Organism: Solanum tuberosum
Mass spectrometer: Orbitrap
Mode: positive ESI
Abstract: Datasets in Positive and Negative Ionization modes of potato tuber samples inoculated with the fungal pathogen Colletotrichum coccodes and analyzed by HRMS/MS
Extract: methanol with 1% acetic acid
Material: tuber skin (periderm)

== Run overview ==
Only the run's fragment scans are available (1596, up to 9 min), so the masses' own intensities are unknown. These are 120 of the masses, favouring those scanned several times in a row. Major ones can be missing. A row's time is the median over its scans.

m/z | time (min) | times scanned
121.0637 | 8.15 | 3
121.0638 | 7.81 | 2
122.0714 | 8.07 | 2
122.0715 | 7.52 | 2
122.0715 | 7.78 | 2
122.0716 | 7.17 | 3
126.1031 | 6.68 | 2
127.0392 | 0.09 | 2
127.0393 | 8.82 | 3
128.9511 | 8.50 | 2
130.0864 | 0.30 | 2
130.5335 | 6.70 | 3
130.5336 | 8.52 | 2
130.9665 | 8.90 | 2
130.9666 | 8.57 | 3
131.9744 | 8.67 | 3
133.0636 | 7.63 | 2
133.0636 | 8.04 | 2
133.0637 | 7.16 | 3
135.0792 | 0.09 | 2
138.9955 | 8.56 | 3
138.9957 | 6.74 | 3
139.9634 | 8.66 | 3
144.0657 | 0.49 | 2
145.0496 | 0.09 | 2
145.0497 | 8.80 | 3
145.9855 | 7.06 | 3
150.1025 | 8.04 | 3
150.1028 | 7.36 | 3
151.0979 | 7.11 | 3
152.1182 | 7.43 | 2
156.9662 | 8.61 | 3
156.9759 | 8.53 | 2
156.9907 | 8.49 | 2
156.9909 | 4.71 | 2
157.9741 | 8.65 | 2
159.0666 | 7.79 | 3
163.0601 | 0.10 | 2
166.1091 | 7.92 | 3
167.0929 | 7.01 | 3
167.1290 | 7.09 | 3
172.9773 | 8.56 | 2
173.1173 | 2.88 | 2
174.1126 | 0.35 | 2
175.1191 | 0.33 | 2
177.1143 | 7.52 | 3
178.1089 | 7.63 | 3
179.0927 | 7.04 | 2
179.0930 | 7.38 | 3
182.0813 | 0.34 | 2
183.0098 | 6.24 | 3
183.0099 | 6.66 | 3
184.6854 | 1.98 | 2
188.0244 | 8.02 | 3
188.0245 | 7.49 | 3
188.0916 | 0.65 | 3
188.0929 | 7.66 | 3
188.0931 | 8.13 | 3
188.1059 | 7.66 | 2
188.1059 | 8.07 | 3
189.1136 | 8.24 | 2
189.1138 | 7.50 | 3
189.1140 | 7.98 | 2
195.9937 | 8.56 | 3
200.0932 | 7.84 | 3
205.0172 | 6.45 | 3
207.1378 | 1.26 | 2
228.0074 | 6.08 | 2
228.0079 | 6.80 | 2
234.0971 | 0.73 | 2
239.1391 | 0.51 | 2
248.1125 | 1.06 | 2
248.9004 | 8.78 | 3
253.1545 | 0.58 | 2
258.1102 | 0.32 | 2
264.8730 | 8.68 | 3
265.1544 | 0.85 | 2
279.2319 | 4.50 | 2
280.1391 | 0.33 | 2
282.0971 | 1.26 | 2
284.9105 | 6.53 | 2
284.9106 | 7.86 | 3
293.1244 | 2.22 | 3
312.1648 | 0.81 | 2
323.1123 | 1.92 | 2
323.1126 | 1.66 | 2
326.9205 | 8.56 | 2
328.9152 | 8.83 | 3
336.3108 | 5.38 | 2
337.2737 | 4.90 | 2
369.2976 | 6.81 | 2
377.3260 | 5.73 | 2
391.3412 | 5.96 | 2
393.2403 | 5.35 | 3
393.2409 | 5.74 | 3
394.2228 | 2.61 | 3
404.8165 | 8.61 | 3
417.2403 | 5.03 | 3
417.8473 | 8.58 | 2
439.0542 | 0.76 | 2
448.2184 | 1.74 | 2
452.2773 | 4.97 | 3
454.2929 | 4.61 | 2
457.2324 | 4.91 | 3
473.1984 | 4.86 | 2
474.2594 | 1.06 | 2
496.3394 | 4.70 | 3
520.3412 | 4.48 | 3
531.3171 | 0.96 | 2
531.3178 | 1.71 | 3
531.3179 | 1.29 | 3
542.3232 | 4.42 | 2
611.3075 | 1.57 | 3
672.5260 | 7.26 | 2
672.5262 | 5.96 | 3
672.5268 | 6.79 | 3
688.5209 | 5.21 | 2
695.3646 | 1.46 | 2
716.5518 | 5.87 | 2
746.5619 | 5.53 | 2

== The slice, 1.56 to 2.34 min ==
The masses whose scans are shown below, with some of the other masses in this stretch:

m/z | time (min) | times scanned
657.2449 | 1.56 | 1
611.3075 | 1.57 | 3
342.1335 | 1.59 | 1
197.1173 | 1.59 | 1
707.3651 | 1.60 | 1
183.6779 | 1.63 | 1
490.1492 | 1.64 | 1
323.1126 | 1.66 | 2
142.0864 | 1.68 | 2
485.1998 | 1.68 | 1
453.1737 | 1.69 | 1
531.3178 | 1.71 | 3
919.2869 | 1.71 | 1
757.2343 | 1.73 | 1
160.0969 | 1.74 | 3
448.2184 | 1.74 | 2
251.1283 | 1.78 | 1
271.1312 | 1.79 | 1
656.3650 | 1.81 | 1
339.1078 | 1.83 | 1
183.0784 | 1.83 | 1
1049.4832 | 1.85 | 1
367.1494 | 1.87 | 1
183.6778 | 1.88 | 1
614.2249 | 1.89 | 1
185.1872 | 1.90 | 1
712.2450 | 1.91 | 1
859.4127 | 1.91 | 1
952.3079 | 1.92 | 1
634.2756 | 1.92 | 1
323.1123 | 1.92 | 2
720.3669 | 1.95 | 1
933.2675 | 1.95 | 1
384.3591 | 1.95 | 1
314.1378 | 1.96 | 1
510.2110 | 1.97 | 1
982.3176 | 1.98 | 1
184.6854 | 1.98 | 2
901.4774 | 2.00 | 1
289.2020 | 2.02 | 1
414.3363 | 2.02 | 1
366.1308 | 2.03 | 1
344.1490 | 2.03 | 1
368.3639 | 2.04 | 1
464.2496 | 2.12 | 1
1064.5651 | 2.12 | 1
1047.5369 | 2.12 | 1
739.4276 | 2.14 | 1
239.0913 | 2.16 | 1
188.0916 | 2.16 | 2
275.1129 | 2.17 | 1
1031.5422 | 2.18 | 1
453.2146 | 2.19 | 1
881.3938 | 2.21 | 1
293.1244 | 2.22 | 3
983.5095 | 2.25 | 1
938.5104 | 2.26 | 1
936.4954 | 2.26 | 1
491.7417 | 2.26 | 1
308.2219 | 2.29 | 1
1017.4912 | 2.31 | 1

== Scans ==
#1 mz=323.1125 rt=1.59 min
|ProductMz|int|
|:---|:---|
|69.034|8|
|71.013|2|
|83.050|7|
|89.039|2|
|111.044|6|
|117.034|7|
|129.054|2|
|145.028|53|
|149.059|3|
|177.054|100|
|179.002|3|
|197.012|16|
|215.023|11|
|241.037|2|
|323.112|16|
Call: [M+H-H2O]+ of C16H20O8; a weak lead is COc1cc(C=CC(=O)OC2C(C)OC(O)C(O)C2O)ccc1O or something close to it. Confidence 0.52. Likely class: Cinnamic acids and derivatives.
Assigned peaks:
323.112 = C16H19O7+ (precursor)
177.054 = C10H9O3+
145.028 = C9H5O2+
117.034 = C8H5O+
111.044 = C6H7O2+
83.050 = C5H7O+
69.034 = C4H5O+
Ranked candidates for C16H20O8 [M+H-H2O]+:
COc1cc(C=CC(=O)OC2C(C)OC(O)C(O)C2O)ccc1O, p=40%
COc1cc(C=CC(=O)OC2C(O)C(C)OC(O)C2O)ccc1O, p=6%
COc1cc(C=CC(=O)OC2C(O)OC(C)C(O)C2O)ccc1O, p=6%
none of these, p=48%

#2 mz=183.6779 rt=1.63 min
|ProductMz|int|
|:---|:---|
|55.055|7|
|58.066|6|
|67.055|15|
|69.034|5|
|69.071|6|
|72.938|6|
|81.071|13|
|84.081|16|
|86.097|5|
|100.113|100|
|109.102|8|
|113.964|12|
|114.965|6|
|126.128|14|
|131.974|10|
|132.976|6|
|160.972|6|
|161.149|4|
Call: Not annotated.

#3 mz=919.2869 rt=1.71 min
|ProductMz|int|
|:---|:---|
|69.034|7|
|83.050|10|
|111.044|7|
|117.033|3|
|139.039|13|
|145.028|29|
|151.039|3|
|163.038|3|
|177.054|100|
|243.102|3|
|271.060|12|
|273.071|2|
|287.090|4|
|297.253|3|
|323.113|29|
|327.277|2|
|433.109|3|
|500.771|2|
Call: Best ion formula, uncertain: C43H51O22+. Confidence 0.87.
Assigned peaks:
323.113 = C16H19O7+
271.060 = C15H11O5+
177.054 = C10H9O3+
145.028 = C9H5O2+
139.039 = C7H7O3+
111.044 = C6H7O2+
83.050 = C5H7O+
69.034 = C4H5O+

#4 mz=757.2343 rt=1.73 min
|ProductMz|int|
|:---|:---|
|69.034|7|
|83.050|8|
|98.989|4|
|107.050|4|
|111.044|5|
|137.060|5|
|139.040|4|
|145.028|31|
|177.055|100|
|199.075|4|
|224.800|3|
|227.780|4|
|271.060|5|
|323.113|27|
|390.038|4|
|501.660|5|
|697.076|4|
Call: C37H41O17+; most likely C37H40O17 as [M+H]+. No structure assigned. Confidence 0.82.
Assigned peaks:
323.113 = C16H19O7+
271.060 = C15H11O5+
177.055 = C10H9O3+
145.028 = C9H5O2+
139.040 = C7H7O3+
137.060 = C8H9O2+
111.044 = C6H7O2+
107.050 = C7H7O+
83.050 = C5H7O+
69.034 = C4H5O+
Ranked candidates for C37H40O17 [M+H]+:
COc1cc(C=CC(=O)OC2C(C)OC(OCC3OC(OC4=C(c5ccc(O)cc5)OC5=CC(O)C=C(O)C5=C4)C(O)C(O)C3O)C(O)C2O)ccc1O (in silico), p=10%
none of these, p=90%

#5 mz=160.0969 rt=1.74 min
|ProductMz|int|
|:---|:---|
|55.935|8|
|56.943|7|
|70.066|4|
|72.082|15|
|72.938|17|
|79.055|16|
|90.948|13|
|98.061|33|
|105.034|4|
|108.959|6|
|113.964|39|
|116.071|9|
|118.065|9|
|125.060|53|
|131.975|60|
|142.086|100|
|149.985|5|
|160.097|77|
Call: Best ion formula, uncertain: C7H14NO3+. Confidence 0.71.
Assigned peaks:
160.097 = C7H14NO3+ (precursor)
142.086 = C7H12NO2+ (H2O lost)
125.060 = C7H9O2+ (H2O + NH3 lost)
116.071 = C5H10NO2+ (C2H4O lost)
98.061 = C5H8NO+ (C2H6O2 lost)
79.055 = C6H7+
72.082 = C4H10N+ (C3H4O3 lost)
70.066 = C4H8N+ (C3H6O3 lost)

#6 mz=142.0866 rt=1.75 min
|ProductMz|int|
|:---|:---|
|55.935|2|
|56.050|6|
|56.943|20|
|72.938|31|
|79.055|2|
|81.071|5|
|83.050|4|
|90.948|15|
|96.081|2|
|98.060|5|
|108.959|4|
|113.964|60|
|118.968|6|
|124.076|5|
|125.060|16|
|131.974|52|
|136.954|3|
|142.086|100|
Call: Ion formula C7H12NO2+; adduct and structure open. Some main peaks are unassigned, so the spectrum may be mixed.

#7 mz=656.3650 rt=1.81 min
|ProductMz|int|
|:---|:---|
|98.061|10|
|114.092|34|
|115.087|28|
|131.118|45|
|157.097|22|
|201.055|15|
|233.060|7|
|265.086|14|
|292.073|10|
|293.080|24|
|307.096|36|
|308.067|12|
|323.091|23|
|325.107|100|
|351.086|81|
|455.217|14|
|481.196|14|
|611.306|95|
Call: Mass differences fit C2H7N to 611.306. Fragments with one fitting formula: 115.087 C5H11N2O+, 98.061 C5H8NO+.

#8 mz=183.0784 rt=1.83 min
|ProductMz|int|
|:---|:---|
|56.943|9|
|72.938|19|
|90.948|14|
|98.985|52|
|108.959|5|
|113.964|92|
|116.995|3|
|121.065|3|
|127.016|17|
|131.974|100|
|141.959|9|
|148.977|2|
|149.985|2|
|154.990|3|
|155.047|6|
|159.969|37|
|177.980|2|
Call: Best ion formula, uncertain: C6H16O4P+. A better scan would help confirm this. Some main peaks are unassigned, so the spectrum may be mixed.

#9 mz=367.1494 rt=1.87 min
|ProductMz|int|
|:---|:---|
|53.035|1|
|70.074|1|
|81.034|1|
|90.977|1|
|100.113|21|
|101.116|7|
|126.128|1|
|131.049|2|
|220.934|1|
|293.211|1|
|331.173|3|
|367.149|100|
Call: Mass differences fit HCl to 331.173. Fragments with one fitting formula: 100.113 C6H14N+.

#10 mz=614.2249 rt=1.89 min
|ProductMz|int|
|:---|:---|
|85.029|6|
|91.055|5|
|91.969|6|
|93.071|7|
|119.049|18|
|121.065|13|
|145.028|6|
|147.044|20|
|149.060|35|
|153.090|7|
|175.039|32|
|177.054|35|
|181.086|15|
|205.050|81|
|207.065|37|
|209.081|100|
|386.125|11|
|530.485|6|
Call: Fragments with one fitting formula: 93.071 C7H9+, 91.055 C7H7+, 85.029 C4H5O2+. Candidate ion formulas, none certain: C31H36NO12+, score 0.20.

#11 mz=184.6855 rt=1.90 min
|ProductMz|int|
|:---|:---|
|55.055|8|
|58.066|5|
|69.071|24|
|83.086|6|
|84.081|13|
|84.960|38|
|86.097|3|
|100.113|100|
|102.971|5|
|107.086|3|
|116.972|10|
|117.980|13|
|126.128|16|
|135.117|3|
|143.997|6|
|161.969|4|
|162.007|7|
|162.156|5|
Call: No annotation.

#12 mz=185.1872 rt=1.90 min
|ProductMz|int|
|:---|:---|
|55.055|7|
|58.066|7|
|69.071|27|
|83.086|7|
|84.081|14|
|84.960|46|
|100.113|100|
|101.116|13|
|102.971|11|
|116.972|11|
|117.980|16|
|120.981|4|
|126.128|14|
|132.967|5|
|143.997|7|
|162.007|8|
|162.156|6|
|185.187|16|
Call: Fragments with one fitting formula: 126.128 C8H16N+.

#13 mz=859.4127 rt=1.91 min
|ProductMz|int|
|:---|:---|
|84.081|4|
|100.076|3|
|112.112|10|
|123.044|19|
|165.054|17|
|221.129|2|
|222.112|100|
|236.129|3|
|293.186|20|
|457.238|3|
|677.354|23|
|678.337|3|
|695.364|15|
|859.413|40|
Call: Likely O=C(CCc1ccc(O)c(O)c1)NCCCN(CCCCN(CCCNC(=O)CCc1ccc(O)c(O)c1)C(=O)CCc1ccc(O)c(O)c1)C(=O)CCc1ccc(O)c(O)c1 (C46H58N4O12, [M+H]+). Confidence 0.77.
Assigned peaks:
859.413 = C46H59N4O12+ (precursor)
293.186 = C16H25N2O3+
222.112 = C12H16NO3+
165.054 = C9H9O3+
123.044 = C7H7O2+
112.112 = C7H14N+
84.081 = C5H10N+
Ranked candidates for C46H58N4O12 [M+H]+:
O=C(CCc1ccc(O)c(O)c1)NCCCN(CCCCN(CCCNC(=O)CCc1ccc(O)c(O)c1)C(=O)CCc1ccc(O)c(O)c1)C(=O)CCc1ccc(O)c(O)c1, p=77%
none of these, p=23%

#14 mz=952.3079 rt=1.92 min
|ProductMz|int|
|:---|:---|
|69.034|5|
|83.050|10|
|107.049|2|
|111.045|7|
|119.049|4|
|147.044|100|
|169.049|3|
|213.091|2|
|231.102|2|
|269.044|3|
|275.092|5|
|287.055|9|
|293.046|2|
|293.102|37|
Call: Fragments with one fitting formula: 111.045 C6H7O2+, 83.050 C5H7O+, 69.034 C4H5O+.

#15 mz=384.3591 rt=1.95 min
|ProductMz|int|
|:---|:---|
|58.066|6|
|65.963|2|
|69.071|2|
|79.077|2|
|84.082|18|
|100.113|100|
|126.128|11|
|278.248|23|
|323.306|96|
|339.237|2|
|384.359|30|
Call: Best ion formula, uncertain: C22H46N3O2+. Confidence 0.53.
Assigned peaks:
384.359 = C22H46N3O2+ (precursor)
323.306 = C20H39N2O+ (C2H7NO lost)
126.128 = C8H16N+
100.113 = C6H14N+
84.082 = C5H10N+
58.066 = C3H8N+

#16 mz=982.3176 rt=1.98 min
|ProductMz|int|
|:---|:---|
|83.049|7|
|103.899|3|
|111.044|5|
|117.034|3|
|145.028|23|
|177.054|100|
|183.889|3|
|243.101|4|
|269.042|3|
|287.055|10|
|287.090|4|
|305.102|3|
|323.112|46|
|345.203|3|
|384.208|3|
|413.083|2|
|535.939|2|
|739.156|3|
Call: Best ion formula, uncertain: C44H56NO24+. Confidence 0.54.
Assigned peaks:
323.112 = C16H19O7+
287.055 = C15H11O6+
243.101 = C15H15O3+
177.054 = C10H9O3+
145.028 = C9H5O2+
111.044 = C6H7O2+
83.049 = C5H7O+

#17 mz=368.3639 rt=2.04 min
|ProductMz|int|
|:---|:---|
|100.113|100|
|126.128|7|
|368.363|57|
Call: C22H46N3O+; most likely C22H45N3O as [M+H]+. No structure assigned. Confidence 0.75.
Assigned peaks:
368.363 = C22H46N3O+ (precursor)
126.128 = C8H16N+
100.113 = C6H14N+
Ranked candidates for C22H45N3O [M+H]+:
C=CCCCCCCCC(=O)N(CCCCN(C)C)CCCCN(C)C (in silico), p=20%
none of these, p=80%

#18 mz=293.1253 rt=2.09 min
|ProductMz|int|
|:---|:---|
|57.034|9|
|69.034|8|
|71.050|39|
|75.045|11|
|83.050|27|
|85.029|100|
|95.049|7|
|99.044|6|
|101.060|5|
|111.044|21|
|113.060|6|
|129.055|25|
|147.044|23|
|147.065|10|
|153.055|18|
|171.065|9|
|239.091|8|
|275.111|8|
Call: Candidate ion formulas, none certain: C13H17N4O4+, score 0.67. If right, neutral C13H16N4O4, [M+H]+. If C13H17N4O4+: assigned product ions: 153.055 C8H9O3+, 147.065 C6H11O4+, 147.044 C9H7O2+, 129.055 C6H9O3+, 113.060 C6H9O2+, 111.044 C6H7O2+, 101.060 C5H9O2+, 99.044 C5H7O2+, 95.049 C6H7O+, 85.029 C4H5O2+, 83.050 C5H7O+, 75.045 C3H7O2+, 71.050 C4H7O+, 69.034 C4H5O+, 57.034 C3H5O+.

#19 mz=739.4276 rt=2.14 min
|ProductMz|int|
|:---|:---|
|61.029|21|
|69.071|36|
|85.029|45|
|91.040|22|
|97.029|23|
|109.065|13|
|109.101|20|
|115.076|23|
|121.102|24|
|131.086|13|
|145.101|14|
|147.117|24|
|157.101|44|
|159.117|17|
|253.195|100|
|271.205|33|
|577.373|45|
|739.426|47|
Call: C39H63O13+; most likely C39H62O13 as [M+H]+. No structure assigned. Confidence 0.86. Likely class: Steroids and steroid derivatives.
Assigned peaks:
739.426 = C39H63O13+ (precursor)
577.373 = C33H53O8+
271.205 = C19H27O+
253.195 = C19H25+
159.117 = C12H15+
157.101 = C12H13+
147.117 = C11H15+
145.101 = C11H13+
131.086 = C10H11+
121.102 = C9H13+
115.076 = C6H11O2+
109.101 = C8H13+
109.065 = C7H9O+
97.029 = C5H5O2+
91.040 = C3H7O3+
85.029 = C4H5O2+
69.071 = C5H9+
61.029 = C2H5O2+
Ranked candidates:
Melongoside F, CC1CCC2(OC1)OC1CC3C4CC=C5CC(OC6OC(CO)C(O)C(O)C6OC6OC(CO)C(O)C(O)C6O)CCC5(C)C4CCC3(C)C1C2C as [M+H]+, p=10%
Funkioside C, CC1CCC2(OC1)OC1CC3C4CC=C5CC(OC6OC(CO)C(OC7OC(CO)C(O)C(O)C7O)C(O)C6O)CCC5(C)C4CCC3(C)C1C2C as [M+H]+, p=5%
CC(CCC1(O)OC2CC3C4CC=C5CC(OC6OC(CO)C(O)C(O)C6O)CCC5(C)C4CCC3(C)C2C1C)COC1OC(CO)C(O)C(O)C1O as [M+H-H2O]+, p=5%
none of these, p=80%

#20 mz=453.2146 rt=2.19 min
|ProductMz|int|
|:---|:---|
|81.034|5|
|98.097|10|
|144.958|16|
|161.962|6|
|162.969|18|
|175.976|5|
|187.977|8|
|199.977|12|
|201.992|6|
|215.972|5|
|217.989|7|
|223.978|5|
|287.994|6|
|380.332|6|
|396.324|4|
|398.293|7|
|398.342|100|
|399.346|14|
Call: Fragments with one fitting formula: 98.097 C6H12N+, 81.034 C5H5O+.

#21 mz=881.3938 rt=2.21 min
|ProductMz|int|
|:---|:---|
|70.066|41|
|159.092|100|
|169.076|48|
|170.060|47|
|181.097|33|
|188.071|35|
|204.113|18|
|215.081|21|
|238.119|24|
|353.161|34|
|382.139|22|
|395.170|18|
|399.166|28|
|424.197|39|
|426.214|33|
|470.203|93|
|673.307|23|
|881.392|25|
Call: Fragments with one fitting formula: 159.092 C10H11N2+, 70.066 C4H8N+.

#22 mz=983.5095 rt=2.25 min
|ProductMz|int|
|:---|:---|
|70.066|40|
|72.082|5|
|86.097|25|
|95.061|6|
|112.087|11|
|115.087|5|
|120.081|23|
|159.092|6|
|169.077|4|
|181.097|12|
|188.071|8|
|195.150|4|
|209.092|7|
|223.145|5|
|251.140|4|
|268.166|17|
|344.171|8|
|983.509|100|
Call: Best ion formula, uncertain: C49H67N12O10+. Confidence 0.58.
Assigned peaks:
983.509 = C49H67N12O10+ (precursor)
268.166 = C13H22N3O3+
251.140 = C13H19N2O3+
223.145 = C12H19N2O2+
209.092 = C10H13N2O3+
195.150 = C11H19N2O+
188.071 = C11H10NO2+
181.097 = C9H13N2O2+
169.077 = C11H9N2+
159.092 = C10H11N2+
120.081 = C8H10N+
115.087 = C5H11N2O+
112.087 = C5H10N3+
95.061 = C5H7N2+
86.097 = C5H12N+
72.082 = C4H10N+
70.066 = C4H8N+

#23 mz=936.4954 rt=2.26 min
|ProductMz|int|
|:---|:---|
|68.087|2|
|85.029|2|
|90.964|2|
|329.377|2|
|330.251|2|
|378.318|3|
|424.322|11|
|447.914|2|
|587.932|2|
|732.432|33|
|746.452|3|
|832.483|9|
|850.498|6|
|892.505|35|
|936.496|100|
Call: Mass differences fit CO2 to 892.505, C3H2O3 to 850.498. Fragments with one fitting formula: 85.029 C4H5O2+.

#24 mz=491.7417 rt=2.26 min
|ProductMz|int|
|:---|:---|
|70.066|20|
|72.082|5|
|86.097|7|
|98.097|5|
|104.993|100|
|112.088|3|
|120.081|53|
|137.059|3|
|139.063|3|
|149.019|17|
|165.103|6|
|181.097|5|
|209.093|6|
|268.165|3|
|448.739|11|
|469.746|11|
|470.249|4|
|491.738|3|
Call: Mass differences fit HNCO to 448.739. Fragments with one fitting formula: 165.103 C9H13N2O+, 120.081 C8H10N+, 98.097 C6H12N+, 86.097 C5H12N+, 72.082 C4H10N+, 70.066 C4H8N+.

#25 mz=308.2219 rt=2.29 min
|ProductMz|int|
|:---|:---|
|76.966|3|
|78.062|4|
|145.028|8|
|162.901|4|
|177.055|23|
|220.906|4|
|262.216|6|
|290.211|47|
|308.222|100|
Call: Tentatively O=C(O)CC1(CN2CC3(CCCCC3)CC2=O)CCCCC1 (C18H29NO3, [M+H]+). Confidence 0.59.
Assigned peaks:
308.222 = C18H30NO3+ (precursor)
290.211 = C18H28NO2+ (H2O lost)
262.216 = C17H28NO+ (CH2O2 lost)
145.028 = C9H5O2+
Ranked candidates for C18H29NO3 [M+H]+:
O=C(O)CC1(CN2CC3(CCCCC3)CC2=O)CCCCC1, p=59%
none of these, p=41%

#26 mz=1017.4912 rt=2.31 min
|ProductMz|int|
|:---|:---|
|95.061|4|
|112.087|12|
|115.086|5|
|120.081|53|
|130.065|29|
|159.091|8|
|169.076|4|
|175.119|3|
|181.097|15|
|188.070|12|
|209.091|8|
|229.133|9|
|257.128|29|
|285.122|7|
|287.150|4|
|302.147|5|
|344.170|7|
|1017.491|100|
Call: Best ion formula, uncertain: C52H65N12O10+. Confidence 0.66.
Assigned peaks:
1017.491 = C52H65N12O10+ (precursor)
181.097 = C9H13N2O2+
175.119 = C6H15N4O2+
169.076 = C11H9N2+
159.091 = C10H11N2+
130.065 = C9H8N+
120.081 = C8H10N+
115.086 = C5H11N2O+
112.087 = C5H10N3+
95.061 = C5H7N2+

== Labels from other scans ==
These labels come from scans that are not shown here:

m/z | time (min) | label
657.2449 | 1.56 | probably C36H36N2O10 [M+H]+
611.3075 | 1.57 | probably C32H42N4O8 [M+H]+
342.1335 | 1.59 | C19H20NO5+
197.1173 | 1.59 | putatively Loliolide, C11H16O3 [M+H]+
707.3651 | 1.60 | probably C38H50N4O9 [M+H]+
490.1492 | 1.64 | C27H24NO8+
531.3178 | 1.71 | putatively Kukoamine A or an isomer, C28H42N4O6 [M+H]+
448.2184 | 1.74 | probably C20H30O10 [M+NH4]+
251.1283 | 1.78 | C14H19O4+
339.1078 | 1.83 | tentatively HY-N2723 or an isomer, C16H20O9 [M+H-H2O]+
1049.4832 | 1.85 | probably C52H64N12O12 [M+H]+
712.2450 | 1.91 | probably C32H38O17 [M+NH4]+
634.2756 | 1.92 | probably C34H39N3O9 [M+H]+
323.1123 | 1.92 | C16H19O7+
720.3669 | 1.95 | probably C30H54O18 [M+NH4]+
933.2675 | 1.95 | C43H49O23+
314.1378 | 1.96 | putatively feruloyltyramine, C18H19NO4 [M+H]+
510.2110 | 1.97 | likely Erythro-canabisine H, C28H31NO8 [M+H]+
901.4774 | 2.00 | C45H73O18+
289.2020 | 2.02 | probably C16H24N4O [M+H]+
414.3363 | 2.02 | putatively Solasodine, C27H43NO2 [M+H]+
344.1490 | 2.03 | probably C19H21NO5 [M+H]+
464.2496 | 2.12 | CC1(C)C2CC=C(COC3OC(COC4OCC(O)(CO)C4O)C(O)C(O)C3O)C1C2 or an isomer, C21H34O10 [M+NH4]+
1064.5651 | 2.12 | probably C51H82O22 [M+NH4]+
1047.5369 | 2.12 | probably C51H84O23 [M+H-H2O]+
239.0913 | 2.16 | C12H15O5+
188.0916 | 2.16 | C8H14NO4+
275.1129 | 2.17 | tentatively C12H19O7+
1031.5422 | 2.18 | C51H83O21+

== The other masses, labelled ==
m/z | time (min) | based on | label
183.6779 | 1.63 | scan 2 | unknown
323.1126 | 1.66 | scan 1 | tentatively COc1cc(C=CC(=O)OC2C(C)OC(O)C(O)C2O)ccc1O or an isomer, C16H20O8 [M+H-H2O]+
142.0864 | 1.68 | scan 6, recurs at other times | probably C7H12NO2+ (the spectrum may be mixed) (perhaps background, or a peak's tail)
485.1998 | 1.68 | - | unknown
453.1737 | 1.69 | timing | probably [M+Na]+ of the molecule that gives 448.2184 (C20H30O10)
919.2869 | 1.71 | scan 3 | tentatively C43H51O22+
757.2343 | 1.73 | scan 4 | probably C37H40O17 [M+H]+
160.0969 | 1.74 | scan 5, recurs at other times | tentatively C7H14NO3+ (perhaps background, or a peak's tail)
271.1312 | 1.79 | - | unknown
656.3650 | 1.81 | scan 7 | unknown
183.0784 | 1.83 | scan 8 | tentatively C6H16O4P+ (the spectrum may be mixed)
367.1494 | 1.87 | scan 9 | unknown
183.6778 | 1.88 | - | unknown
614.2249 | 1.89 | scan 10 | unknown
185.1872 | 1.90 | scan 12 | unknown
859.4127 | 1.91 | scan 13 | likely O=C(CCc1ccc(O)c(O)c1)NCCCN(CCCCN(CCCNC(=O)CCc1ccc(O)c(O)c1)C(=O)CCc1ccc(O)c(O)c1)C(=O)CCc1ccc(O)c(O)c1, C46H58N4O12 [M+H]+
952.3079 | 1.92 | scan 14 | unknown
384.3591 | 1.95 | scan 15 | tentatively C22H46N3O2+
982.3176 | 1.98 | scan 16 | tentatively C44H56NO24+
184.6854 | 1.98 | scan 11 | unknown
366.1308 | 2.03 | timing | probably [M+Na]+ of the molecule that gives 344.1490 (C19H21NO5)
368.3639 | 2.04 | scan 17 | probably C22H45N3O [M+H]+
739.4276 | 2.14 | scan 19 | probably C39H62O13 [M+H]+
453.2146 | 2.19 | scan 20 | unknown
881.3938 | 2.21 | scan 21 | unknown
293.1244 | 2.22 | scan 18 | unknown
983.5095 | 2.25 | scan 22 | tentatively C49H67N12O10+
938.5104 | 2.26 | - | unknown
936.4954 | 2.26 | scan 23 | unknown
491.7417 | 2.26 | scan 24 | unknown
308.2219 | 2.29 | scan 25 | tentatively O=C(O)CC1(CN2CC3(CCCCC3)CC2=O)CCCCC1, C18H29NO3 [M+H]+
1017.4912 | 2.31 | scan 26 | tentatively C52H65N12O10+

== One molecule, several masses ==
- At 1.74 min, 2 masses probably come from one molecule, C20H30O10: 448.2184 [M+NH4]+ and 453.1737 [M+Na]+.
- At 2.03 min, 2 masses probably come from one molecule, C19H21NO5: 344.1490 [M+H]+ and 366.1308 [M+Na]+.